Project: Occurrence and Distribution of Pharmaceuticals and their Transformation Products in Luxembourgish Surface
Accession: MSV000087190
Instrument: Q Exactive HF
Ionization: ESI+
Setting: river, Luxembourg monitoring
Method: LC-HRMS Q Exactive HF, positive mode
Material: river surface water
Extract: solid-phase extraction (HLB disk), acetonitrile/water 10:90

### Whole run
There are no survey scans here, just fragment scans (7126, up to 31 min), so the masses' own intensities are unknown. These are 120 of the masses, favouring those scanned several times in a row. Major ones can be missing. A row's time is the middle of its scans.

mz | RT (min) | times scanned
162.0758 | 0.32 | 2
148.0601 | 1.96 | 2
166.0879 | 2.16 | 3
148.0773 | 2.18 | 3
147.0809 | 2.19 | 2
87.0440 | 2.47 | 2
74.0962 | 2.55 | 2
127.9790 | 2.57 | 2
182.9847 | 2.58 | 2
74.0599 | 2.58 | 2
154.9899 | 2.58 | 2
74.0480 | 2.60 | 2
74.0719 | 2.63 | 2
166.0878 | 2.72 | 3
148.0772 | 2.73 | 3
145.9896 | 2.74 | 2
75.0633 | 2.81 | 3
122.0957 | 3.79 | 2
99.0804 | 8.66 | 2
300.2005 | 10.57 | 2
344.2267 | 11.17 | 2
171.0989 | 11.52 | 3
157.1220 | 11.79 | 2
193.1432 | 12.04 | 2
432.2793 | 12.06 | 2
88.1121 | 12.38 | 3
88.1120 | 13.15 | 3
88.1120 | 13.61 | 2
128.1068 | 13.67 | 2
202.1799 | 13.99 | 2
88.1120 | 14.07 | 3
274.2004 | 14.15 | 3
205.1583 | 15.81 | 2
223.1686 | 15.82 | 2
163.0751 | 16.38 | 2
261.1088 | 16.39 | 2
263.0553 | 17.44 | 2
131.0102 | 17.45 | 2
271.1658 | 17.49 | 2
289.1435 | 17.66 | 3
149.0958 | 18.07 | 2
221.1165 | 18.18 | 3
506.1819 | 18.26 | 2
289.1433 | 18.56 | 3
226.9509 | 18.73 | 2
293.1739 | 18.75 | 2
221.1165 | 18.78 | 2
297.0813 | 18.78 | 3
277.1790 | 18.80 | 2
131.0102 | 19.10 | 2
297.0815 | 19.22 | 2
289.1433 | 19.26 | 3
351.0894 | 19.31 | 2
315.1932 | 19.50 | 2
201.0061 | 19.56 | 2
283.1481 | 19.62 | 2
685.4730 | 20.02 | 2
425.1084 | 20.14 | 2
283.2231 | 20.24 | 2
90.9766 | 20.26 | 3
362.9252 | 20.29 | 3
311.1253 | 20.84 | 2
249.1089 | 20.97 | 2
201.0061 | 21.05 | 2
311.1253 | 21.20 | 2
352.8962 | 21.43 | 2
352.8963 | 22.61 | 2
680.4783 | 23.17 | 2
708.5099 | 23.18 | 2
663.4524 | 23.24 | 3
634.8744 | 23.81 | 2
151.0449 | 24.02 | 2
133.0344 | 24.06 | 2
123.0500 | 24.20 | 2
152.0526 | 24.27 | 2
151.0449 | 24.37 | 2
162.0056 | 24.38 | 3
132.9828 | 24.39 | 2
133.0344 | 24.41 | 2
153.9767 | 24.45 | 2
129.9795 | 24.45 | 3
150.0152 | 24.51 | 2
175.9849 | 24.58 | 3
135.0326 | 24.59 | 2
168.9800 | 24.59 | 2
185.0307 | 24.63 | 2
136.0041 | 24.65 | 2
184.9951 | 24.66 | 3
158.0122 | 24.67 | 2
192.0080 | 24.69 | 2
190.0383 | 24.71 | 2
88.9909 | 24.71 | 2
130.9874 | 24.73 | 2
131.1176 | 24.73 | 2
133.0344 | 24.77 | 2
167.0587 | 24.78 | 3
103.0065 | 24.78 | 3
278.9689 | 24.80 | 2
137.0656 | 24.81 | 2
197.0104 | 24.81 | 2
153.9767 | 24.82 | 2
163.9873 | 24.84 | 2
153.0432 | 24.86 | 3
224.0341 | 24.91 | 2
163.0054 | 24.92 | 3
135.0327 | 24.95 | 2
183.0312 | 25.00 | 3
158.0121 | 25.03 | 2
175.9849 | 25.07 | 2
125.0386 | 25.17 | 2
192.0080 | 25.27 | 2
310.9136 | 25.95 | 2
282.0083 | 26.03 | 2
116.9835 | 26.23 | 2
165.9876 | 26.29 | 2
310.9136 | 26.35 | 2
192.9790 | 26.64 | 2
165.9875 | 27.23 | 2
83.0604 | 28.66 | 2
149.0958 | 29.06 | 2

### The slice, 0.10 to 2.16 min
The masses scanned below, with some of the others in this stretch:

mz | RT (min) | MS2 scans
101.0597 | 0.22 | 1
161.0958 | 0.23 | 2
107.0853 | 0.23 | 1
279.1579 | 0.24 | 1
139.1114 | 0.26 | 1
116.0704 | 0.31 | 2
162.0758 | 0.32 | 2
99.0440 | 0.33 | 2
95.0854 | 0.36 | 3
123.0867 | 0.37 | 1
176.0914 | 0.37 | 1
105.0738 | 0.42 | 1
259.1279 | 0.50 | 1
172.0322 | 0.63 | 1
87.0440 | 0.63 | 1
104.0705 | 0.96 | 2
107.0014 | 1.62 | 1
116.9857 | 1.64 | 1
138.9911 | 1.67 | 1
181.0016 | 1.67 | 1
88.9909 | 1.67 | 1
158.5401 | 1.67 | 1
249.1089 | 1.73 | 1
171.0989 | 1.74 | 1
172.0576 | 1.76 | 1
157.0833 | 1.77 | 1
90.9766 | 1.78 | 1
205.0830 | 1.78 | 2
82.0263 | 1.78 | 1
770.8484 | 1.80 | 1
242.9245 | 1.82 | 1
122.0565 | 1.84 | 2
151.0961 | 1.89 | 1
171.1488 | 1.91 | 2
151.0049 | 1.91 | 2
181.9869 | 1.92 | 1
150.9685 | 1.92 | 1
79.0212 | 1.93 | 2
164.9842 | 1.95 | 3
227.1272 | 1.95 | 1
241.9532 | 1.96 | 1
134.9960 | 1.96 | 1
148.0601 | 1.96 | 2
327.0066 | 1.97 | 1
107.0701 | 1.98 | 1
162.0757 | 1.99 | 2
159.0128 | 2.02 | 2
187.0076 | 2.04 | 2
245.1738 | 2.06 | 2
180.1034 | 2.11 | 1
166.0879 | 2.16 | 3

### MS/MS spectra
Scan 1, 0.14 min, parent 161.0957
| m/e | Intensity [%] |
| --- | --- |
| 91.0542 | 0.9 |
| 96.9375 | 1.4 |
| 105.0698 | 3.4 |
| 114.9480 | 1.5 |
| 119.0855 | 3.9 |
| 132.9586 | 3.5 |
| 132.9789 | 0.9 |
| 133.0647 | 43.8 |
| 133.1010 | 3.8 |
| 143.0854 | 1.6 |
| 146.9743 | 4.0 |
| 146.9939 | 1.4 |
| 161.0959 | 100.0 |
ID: Ion formula C11H13O+; adduct and structure open.
Assigned peaks: m/z 161.0959 C11H13O+ precursor; m/z 133.1010 C10H13+ (loss of CO); m/z 133.0647 C9H9O+ (loss of C2H4); m/z 119.0855 C9H11+ (loss of C2H2O); m/z 105.0698 C8H9+ (loss of C3H4O)

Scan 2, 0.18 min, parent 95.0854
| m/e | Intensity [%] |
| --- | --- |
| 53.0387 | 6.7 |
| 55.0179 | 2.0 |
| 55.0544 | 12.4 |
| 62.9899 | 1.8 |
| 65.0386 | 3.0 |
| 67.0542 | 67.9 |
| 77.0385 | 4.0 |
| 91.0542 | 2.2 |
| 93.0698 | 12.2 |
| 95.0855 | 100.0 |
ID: Ion formula C7H11+; adduct and structure open.
Assigned peaks: m/z 95.0855 C7H11+ precursor; m/z 67.0542 C5H7+ (loss of C2H4); m/z 65.0386 C5H5+ (loss of C2H6); m/z 55.0544 C4H7+ (loss of C3H4); m/z 53.0387 C4H5+ (loss of C3H6)
Candidates for C7H12O [M+H-H2O]+, with the chance of each: 2E,4Z-Heptadien-1-ol, CCC=CC=CCO: 11%; something else: 89%

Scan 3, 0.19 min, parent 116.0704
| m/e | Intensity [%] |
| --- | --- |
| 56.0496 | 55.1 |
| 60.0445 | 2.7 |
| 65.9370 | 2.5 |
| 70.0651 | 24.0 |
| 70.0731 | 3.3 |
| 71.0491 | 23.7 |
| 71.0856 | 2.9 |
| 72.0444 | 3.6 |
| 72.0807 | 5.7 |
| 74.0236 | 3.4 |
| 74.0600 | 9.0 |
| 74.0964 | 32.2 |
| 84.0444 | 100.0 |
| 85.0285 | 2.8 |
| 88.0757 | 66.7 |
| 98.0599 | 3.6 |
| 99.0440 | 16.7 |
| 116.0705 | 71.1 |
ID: Ion formula C5H10NO2+; adduct and structure open.
Assigned peaks: m/z 116.0705 C5H10NO2+ precursor; m/z 99.0440 C5H7O2+ (loss of NH3); m/z 88.0757 C4H10NO+ (loss of CO); m/z 84.0444 C4H6NO+ (loss of CH4O); m/z 74.0600 C3H8NO+ (loss of C2H2O); m/z 72.0807 C4H10N+ (loss of CO2); m/z 71.0491 C4H7O+ (loss of CH3NO); m/z 70.0651 C4H8N+ (loss of CH2O2); m/z 56.0496 C3H6N+ (loss of C2H4O2)

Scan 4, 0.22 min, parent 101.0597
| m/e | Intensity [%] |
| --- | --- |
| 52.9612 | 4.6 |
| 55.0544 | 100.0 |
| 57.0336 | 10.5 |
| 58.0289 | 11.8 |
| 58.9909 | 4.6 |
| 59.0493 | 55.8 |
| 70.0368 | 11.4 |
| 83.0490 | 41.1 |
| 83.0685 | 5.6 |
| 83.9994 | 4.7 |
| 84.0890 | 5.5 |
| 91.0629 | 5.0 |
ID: C5H9O2+; most likely C5H8O2 as [M+H]+. No structure assigned.
Assigned peaks: m/z 83.0490 C5H7O+ (loss of H2O); m/z 59.0493 C3H7O+ (loss of C2H2O); m/z 57.0336 C3H5O+ (loss of C2H4O); m/z 55.0544 C4H7+ (loss of CH2O2)
Candidates for C5H8O2 [M+H]+, with the chance of each: 5-valerolactone, O=C1CCCCO1: 13%; Gamma-Valerolactone, CC1CCC(=O)O1: 7%; Glutaraldehyde, O=CCCCC=O: 5%; Acetylacetone, CC(=O)CC(C)=O: 4%; something else: 71%

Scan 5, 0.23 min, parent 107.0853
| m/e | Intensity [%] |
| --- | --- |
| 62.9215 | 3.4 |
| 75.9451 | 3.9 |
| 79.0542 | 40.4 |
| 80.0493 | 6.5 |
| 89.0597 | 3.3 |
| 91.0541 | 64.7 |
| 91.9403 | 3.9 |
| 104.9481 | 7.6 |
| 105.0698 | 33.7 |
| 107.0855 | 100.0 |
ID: Ion formula C8H11+; adduct and structure open.
Assigned peaks: m/z 107.0855 C8H11+ precursor; m/z 91.0541 C7H7+ (loss of CH4); m/z 79.0542 C6H7+ (loss of C2H4)

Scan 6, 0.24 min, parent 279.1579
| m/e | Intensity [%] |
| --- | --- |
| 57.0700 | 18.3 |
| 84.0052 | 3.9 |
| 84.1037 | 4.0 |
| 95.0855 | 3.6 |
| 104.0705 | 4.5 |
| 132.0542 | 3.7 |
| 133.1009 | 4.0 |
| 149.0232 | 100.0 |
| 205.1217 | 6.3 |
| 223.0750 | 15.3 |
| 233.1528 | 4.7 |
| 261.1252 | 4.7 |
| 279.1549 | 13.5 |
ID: C16H23O4+; most likely C16H22O4 as [M+H]+. No structure assigned. Class: Benzene and substituted derivatives.
Assigned peaks: m/z 233.1528 C15H21O2+ (loss of CH2O2); m/z 205.1217 C13H17O2+ (loss of C3H6O2); m/z 149.0232 C8H5O3+; m/z 133.1009 C10H13+; m/z 57.0700 C4H9+

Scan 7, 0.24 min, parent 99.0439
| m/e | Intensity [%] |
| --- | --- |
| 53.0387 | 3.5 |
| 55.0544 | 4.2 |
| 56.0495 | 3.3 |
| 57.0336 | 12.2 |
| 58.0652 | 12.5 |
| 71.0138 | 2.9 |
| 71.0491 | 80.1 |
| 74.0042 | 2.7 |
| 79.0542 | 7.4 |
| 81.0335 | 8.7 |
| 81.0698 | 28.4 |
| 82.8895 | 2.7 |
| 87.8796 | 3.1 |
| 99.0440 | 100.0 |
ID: Ion formula C5H7O2+; adduct and structure open.
Assigned peaks: m/z 99.0440 C5H7O2+ precursor; m/z 81.0335 C5H5O+ (loss of H2O); m/z 71.0491 C4H7O+ (loss of CO); m/z 57.0336 C3H5O+ (loss of C2H2O); m/z 55.0544 C4H7+ (loss of CO2); m/z 53.0387 C4H5+ (loss of CH2O2)

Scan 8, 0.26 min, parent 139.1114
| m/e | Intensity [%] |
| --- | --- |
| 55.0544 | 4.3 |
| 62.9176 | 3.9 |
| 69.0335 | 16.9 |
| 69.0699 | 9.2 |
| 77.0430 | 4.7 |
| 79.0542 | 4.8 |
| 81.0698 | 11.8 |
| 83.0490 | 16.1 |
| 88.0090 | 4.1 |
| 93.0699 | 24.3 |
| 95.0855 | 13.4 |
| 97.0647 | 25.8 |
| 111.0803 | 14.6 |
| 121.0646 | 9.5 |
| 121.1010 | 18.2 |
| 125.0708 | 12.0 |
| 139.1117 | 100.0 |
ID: Ion formula C9H15O+; adduct and structure open.
Assigned peaks: m/z 139.1117 C9H15O+ precursor; m/z 121.1010 C9H13+ (loss of H2O); m/z 111.0803 C7H11O+ (loss of C2H4); m/z 97.0647 C6H9O+ (loss of C3H6); m/z 95.0855 C7H11+ (loss of C2H4O); m/z 93.0699 C7H9+ (loss of C2H6O); m/z 83.0490 C5H7O+ (loss of C4H8); m/z 81.0698 C6H9+ (loss of C3H6O); m/z 79.0542 C6H7+ (loss of C3H8O); m/z 69.0699 C5H9+ (loss of C4H6O); m/z 69.0335 C4H5O+ (loss of C5H10); m/z 55.0544 C4H7+ (loss of C5H8O)

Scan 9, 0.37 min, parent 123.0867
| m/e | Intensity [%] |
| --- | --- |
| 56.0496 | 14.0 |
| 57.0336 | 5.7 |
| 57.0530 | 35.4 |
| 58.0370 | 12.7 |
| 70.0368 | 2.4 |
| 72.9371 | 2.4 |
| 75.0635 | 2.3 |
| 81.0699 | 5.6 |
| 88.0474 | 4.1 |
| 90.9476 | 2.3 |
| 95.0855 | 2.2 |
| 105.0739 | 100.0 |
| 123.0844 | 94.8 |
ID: No annotation.

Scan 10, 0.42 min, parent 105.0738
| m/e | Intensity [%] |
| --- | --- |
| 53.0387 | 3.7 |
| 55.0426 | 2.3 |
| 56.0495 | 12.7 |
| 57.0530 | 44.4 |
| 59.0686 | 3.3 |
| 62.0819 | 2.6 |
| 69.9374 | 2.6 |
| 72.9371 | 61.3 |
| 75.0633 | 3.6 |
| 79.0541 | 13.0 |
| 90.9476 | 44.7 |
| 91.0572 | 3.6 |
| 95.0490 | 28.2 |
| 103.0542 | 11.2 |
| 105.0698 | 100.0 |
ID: Ion formula probably C4H10NO2+. The selected precursor is its M+1 isotope peak.

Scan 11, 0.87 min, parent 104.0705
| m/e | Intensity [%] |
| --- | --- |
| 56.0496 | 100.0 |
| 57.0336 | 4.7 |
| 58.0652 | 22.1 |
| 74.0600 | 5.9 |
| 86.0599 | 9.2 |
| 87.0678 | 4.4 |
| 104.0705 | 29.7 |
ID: C4H10NO2+; most likely C4H9NO2 as [M+H]+. No structure assigned.
Assigned peaks: m/z 104.0705 C4H10NO2+ precursor; m/z 86.0599 C4H8NO+ (loss of H2O); m/z 74.0600 C3H8NO+ (loss of CH2O); m/z 58.0652 C3H8N+ (loss of CH2O2); m/z 57.0336 C3H5O+ (loss of CH5NO); m/z 56.0496 C3H6N+ (loss of CH4O2)

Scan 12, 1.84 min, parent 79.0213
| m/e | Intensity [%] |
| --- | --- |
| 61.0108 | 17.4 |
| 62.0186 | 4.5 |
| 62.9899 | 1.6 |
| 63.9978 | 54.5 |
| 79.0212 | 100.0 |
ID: Best structure, with high confidence: Dimethyl sulfoxide, C[S+](C)[O-] (C2H6OS, [M+H]+).
Assigned peaks: m/z 79.0212 C2H7OS+ precursor; m/z 61.0108 C2H5S+ (loss of H2O)
Candidates for C2H6OS [M+H]+, with the chance of each: Dimethyl sulfoxide, C[S+](C)[O-]: 90%; something else: 10%

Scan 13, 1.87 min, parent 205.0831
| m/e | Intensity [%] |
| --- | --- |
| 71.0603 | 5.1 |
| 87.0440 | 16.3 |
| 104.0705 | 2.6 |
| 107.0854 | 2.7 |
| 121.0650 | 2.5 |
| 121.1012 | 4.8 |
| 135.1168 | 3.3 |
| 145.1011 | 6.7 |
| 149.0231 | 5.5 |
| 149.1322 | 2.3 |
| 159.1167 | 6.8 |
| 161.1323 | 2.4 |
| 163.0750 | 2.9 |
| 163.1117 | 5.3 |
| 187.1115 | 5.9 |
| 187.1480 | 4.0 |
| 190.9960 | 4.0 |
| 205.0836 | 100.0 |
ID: Ion formula C10H14NaO3+; adduct and structure open. This ion alone may not settle the call.

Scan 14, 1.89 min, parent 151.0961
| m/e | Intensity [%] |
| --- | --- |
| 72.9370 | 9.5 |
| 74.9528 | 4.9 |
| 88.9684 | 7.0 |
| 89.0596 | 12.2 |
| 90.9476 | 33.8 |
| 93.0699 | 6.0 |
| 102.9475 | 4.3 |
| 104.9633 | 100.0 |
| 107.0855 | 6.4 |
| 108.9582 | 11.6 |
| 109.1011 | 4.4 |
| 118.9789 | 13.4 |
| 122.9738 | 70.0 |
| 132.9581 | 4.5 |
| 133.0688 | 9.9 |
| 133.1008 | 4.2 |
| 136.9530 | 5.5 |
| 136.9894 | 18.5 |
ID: C6H15O4+; most likely C6H14O4 as [M+H]+. No structure assigned. Some main peaks are unassigned, so the spectrum may be mixed.

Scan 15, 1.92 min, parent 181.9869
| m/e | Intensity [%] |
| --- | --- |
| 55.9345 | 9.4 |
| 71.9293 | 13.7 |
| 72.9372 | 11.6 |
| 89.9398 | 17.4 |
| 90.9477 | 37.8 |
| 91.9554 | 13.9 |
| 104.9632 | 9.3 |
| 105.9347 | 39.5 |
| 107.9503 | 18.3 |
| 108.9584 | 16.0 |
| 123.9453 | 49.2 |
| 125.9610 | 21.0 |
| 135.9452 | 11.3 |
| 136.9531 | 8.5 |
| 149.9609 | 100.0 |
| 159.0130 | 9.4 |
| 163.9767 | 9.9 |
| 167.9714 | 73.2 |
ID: Reads as inorganic or metal-containing ion.

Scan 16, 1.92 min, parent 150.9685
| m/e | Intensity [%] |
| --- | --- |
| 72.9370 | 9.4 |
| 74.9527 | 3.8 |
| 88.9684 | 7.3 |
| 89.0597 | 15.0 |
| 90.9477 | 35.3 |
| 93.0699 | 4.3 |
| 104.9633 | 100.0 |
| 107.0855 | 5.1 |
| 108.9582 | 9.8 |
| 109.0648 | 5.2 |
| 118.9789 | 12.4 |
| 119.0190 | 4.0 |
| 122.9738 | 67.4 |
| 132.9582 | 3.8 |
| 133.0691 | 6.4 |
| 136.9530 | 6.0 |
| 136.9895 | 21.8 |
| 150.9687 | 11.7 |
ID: Reads as inorganic or metal-containing ion.

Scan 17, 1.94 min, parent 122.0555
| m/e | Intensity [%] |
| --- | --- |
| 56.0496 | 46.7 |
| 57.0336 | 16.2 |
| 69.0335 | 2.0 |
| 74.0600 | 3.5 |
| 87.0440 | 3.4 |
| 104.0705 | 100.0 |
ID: Small ions: 56.0496 C3H6N+.

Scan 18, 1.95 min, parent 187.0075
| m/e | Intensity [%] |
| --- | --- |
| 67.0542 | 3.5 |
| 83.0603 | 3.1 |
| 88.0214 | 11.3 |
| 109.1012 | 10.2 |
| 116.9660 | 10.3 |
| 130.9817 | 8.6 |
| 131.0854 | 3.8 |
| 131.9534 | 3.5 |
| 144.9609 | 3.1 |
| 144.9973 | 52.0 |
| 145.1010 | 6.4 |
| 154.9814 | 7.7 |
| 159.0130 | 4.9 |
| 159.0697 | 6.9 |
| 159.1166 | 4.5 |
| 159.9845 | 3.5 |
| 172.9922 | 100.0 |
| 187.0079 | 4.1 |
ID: Losses from the precursor: C2H2O to 144.9973.

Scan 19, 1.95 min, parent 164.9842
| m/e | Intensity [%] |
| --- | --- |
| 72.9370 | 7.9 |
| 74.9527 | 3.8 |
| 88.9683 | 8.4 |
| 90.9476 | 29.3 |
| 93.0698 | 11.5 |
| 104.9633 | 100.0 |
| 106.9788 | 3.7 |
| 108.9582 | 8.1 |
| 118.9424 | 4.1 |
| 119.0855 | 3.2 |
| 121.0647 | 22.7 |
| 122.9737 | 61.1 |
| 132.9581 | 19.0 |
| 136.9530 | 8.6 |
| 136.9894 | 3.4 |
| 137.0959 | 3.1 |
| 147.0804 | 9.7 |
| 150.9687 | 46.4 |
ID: Likely iron adduct ion: FeC3H9O4+.

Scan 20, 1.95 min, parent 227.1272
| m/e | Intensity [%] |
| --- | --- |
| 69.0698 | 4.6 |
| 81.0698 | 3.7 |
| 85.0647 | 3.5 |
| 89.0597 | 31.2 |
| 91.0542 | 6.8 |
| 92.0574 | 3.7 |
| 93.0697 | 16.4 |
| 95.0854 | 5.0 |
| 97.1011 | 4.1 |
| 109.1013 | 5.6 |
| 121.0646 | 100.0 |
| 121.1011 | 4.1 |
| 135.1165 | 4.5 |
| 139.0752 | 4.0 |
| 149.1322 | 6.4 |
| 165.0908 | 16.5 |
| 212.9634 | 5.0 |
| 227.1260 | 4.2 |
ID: C12H19O4+; most likely C12H18O4 as [M+H]+. No structure assigned.
Assigned peaks: m/z 227.1260 C12H19O4+ precursor; m/z 165.0908 C10H13O2+ (loss of C2H6O2); m/z 149.1322 C11H17+ (loss of CH2O4); m/z 139.0752 C8H11O2+ (loss of C4H8O2); m/z 135.1165 C10H15+ (loss of C2H4O4); m/z 121.1011 C9H13+; m/z 121.0646 C8H9O+; m/z 109.1013 C8H13+; m/z 97.1011 C7H13+; m/z 95.0854 C7H11+; m/z 93.0697 C7H9+; m/z 91.0542 C7H7+; m/z 89.0597 C4H9O2+; m/z 69.0698 C5H9+
Candidates for C12H18O4 [M+H]+, with the chance of each: 2-[2-(2-phenoxyethoxy)ethoxy]ethanol, OCCOCCOCCOc1ccccc1: 43%; something else: 57%

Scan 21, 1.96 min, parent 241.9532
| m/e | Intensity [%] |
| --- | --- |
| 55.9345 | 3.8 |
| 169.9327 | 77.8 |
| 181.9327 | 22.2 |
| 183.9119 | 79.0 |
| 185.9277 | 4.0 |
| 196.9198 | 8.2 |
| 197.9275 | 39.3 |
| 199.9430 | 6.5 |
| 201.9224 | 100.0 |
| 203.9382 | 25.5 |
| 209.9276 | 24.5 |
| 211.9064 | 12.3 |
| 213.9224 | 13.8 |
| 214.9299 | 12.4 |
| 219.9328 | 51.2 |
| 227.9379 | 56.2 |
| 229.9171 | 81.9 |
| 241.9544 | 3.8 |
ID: Reads as inorganic or metal-containing ion.

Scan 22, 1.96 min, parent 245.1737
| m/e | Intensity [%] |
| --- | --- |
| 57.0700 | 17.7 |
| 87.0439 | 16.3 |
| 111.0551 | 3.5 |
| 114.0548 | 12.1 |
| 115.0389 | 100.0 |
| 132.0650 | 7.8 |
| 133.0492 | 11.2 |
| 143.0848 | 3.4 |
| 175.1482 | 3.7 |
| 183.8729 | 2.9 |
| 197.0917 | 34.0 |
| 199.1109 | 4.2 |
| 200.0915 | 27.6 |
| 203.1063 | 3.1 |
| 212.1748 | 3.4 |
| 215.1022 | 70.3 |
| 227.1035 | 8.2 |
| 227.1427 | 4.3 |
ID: Ion formula probably C13H25O4+.
Assigned peaks: m/z 133.0492 C5H9O4+; m/z 115.0389 C5H7O3+; m/z 87.0439 C4H7O2+; m/z 57.0700 C4H9+

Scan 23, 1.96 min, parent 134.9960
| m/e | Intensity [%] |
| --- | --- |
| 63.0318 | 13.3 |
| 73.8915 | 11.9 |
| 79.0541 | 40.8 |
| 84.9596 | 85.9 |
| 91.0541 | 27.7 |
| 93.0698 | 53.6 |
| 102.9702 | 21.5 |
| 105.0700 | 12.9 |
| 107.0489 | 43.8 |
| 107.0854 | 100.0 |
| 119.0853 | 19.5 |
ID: Reads as inorganic or metal-containing ion. A better scan would help confirm this.

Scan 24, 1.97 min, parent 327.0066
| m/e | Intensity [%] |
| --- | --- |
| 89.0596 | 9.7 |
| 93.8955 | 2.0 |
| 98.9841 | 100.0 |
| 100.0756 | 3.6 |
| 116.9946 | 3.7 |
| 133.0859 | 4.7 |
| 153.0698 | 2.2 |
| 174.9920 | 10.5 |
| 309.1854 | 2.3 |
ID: Ion formula probably C9H19Cl3O4P+. Class: Organic phosphoric acids and derivatives. A better scan would help confirm this.
Candidates for C9H18Cl3O4P [M+H]+, with the chance of each: Tris(1-chloro-2-propyl)phosphate, CC(CCl)OP(=O)(OC(C)CCl)OC(C)CCl: 28%; Tris(2-chloropropyl) phosphate, CC(Cl)COP(=O)(OCC(C)Cl)OCC(C)Cl: 3%; something else: 69%

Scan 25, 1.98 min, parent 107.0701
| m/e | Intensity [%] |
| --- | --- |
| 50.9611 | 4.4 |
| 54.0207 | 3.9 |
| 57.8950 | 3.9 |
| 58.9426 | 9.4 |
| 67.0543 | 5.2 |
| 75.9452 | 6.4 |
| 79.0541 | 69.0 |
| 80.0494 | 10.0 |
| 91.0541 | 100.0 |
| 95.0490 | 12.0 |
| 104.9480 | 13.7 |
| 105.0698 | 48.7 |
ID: Ion formula probably C4H11O3+. This spectrum alone may not be enough to confirm it.

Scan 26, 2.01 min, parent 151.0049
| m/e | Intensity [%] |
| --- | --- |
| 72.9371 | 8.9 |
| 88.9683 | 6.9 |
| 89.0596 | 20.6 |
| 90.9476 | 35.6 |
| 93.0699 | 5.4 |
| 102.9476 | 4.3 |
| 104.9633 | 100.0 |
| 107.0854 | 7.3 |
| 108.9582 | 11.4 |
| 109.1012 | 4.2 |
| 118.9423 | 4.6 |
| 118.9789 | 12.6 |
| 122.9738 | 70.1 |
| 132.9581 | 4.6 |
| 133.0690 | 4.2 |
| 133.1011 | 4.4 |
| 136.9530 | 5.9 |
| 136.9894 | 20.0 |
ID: Reads as inorganic or metal-containing ion.

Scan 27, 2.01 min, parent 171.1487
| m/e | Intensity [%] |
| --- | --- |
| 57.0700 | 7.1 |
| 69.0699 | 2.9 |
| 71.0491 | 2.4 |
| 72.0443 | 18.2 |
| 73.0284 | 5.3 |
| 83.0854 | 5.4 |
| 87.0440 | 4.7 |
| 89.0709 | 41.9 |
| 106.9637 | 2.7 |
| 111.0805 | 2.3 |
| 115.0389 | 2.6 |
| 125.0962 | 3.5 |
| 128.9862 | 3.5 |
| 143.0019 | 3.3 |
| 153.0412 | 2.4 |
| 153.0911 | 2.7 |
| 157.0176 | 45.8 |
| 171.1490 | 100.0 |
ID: Ion formula probably C9H19N2O+.
Assigned peaks: m/z 171.1490 C9H19N2O+ precursor; m/z 125.0962 C8H13O+ (loss of CH6N2); m/z 111.0805 C7H11O+ (loss of C2H8N2); m/z 89.0709 C3H9N2O+ (loss of C6H10); m/z 83.0854 C6H11+ (loss of C3H8N2O); m/z 72.0443 C3H6NO+ (loss of C6H13N); m/z 71.0491 C4H7O+; m/z 69.0699 C5H9+; m/z 57.0700 C4H9+

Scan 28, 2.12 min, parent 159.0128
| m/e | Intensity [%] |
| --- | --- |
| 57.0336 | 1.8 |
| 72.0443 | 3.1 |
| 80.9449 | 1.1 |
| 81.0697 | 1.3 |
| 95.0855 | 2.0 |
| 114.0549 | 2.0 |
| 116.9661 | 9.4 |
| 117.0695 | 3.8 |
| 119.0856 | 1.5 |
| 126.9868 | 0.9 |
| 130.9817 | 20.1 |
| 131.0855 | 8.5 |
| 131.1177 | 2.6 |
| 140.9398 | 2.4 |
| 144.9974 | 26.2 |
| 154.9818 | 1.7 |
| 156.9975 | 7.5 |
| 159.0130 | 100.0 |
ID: Losses from the precursor: C2H4 to 130.9817, C3H6 to 116.9661. Small ions: 57.0336 C3H5O+.

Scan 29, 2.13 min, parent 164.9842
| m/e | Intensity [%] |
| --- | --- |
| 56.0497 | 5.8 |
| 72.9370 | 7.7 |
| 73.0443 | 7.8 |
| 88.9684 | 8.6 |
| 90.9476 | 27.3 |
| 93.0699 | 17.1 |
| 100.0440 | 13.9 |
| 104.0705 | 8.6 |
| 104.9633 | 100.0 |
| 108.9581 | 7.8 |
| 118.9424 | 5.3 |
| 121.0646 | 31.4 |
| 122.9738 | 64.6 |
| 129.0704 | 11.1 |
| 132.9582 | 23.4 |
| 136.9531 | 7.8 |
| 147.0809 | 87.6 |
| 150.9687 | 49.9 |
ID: Likely iron adduct ion: FeC3H9O4+.

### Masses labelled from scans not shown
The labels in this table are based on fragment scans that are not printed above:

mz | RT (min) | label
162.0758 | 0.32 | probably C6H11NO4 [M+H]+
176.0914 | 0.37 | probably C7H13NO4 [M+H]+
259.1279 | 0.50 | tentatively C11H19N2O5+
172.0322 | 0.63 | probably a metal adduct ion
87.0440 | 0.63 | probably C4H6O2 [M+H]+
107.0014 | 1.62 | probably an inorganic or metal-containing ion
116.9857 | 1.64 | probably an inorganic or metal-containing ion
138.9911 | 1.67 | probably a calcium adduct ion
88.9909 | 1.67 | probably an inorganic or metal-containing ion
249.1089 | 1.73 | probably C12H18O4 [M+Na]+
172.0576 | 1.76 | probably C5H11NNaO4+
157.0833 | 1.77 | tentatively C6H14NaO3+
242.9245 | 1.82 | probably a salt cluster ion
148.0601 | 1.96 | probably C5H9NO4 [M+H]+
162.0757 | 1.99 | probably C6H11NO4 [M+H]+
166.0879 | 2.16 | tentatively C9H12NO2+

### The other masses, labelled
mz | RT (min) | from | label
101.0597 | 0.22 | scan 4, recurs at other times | probably C5H8O2 [M+H]+ (perhaps background, or a peak's tail)
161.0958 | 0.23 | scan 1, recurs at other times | C11H13O+ (perhaps background, or a peak's tail)
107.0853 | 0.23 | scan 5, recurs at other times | C8H11+ (perhaps background, or a peak's tail)
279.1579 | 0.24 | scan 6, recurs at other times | probably C16H22O4 [M+H]+ (perhaps background, or a peak's tail)
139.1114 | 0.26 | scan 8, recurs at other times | C9H15O+ (perhaps background, or a peak's tail)
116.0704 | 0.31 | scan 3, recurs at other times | C5H10NO2+ (perhaps background, or a peak's tail)
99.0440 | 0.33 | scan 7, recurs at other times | C5H7O2+ (perhaps background, or a peak's tail)
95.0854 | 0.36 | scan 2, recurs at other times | C7H11+ (perhaps background, or a peak's tail)
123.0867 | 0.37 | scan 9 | not assigned
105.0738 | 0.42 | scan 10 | perhaps an isotope peak of C4H10NO2+
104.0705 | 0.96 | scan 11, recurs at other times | probably C4H9NO2 [M+H]+ (perhaps background, or a peak's tail)
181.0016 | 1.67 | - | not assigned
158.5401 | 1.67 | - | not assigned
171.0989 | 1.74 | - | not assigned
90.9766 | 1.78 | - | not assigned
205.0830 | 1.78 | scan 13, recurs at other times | probably C10H14NaO3+ (perhaps background, or a peak's tail)
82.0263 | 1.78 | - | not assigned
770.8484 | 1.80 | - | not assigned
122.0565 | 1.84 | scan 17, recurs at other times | not assigned (perhaps background, or a peak's tail)
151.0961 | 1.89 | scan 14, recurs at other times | probably C6H14O4 [M+H]+ (the spectrum may be mixed) (perhaps background, or a peak's tail)
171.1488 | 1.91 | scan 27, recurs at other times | tentatively C9H19N2O+ (perhaps background, or a peak's tail)
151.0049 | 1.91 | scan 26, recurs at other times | probably an inorganic or metal-containing ion (perhaps background, or a peak's tail)
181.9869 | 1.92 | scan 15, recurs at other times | probably an inorganic or metal-containing ion (perhaps background, or a peak's tail)
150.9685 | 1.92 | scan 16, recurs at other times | probably an inorganic or metal-containing ion (perhaps background, or a peak's tail)
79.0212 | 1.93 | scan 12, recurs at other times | Dimethyl sulfoxide, C2H6OS [M+H]+, usually a lab contaminant (perhaps background, or a peak's tail)
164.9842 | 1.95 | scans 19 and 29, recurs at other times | probably an iron adduct ion (perhaps background, or a peak's tail)
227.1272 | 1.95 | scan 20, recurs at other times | probably C12H18O4 [M+H]+ (perhaps background, or a peak's tail)
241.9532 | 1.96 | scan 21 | probably an inorganic or metal-containing ion
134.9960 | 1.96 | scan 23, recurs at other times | probably an inorganic or metal-containing ion (perhaps background, or a peak's tail)
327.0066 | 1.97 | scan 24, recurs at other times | tentatively C9H19Cl3O4P+ (perhaps background, or a peak's tail)
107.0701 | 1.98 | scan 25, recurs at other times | tentatively C4H11O3+ (perhaps background, or a peak's tail)
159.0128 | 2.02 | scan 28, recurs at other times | not assigned (perhaps background, or a peak's tail)
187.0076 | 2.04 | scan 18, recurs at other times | not assigned (perhaps background, or a peak's tail)
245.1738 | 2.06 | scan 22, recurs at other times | tentatively C13H25O4+ (perhaps background, or a peak's tail)
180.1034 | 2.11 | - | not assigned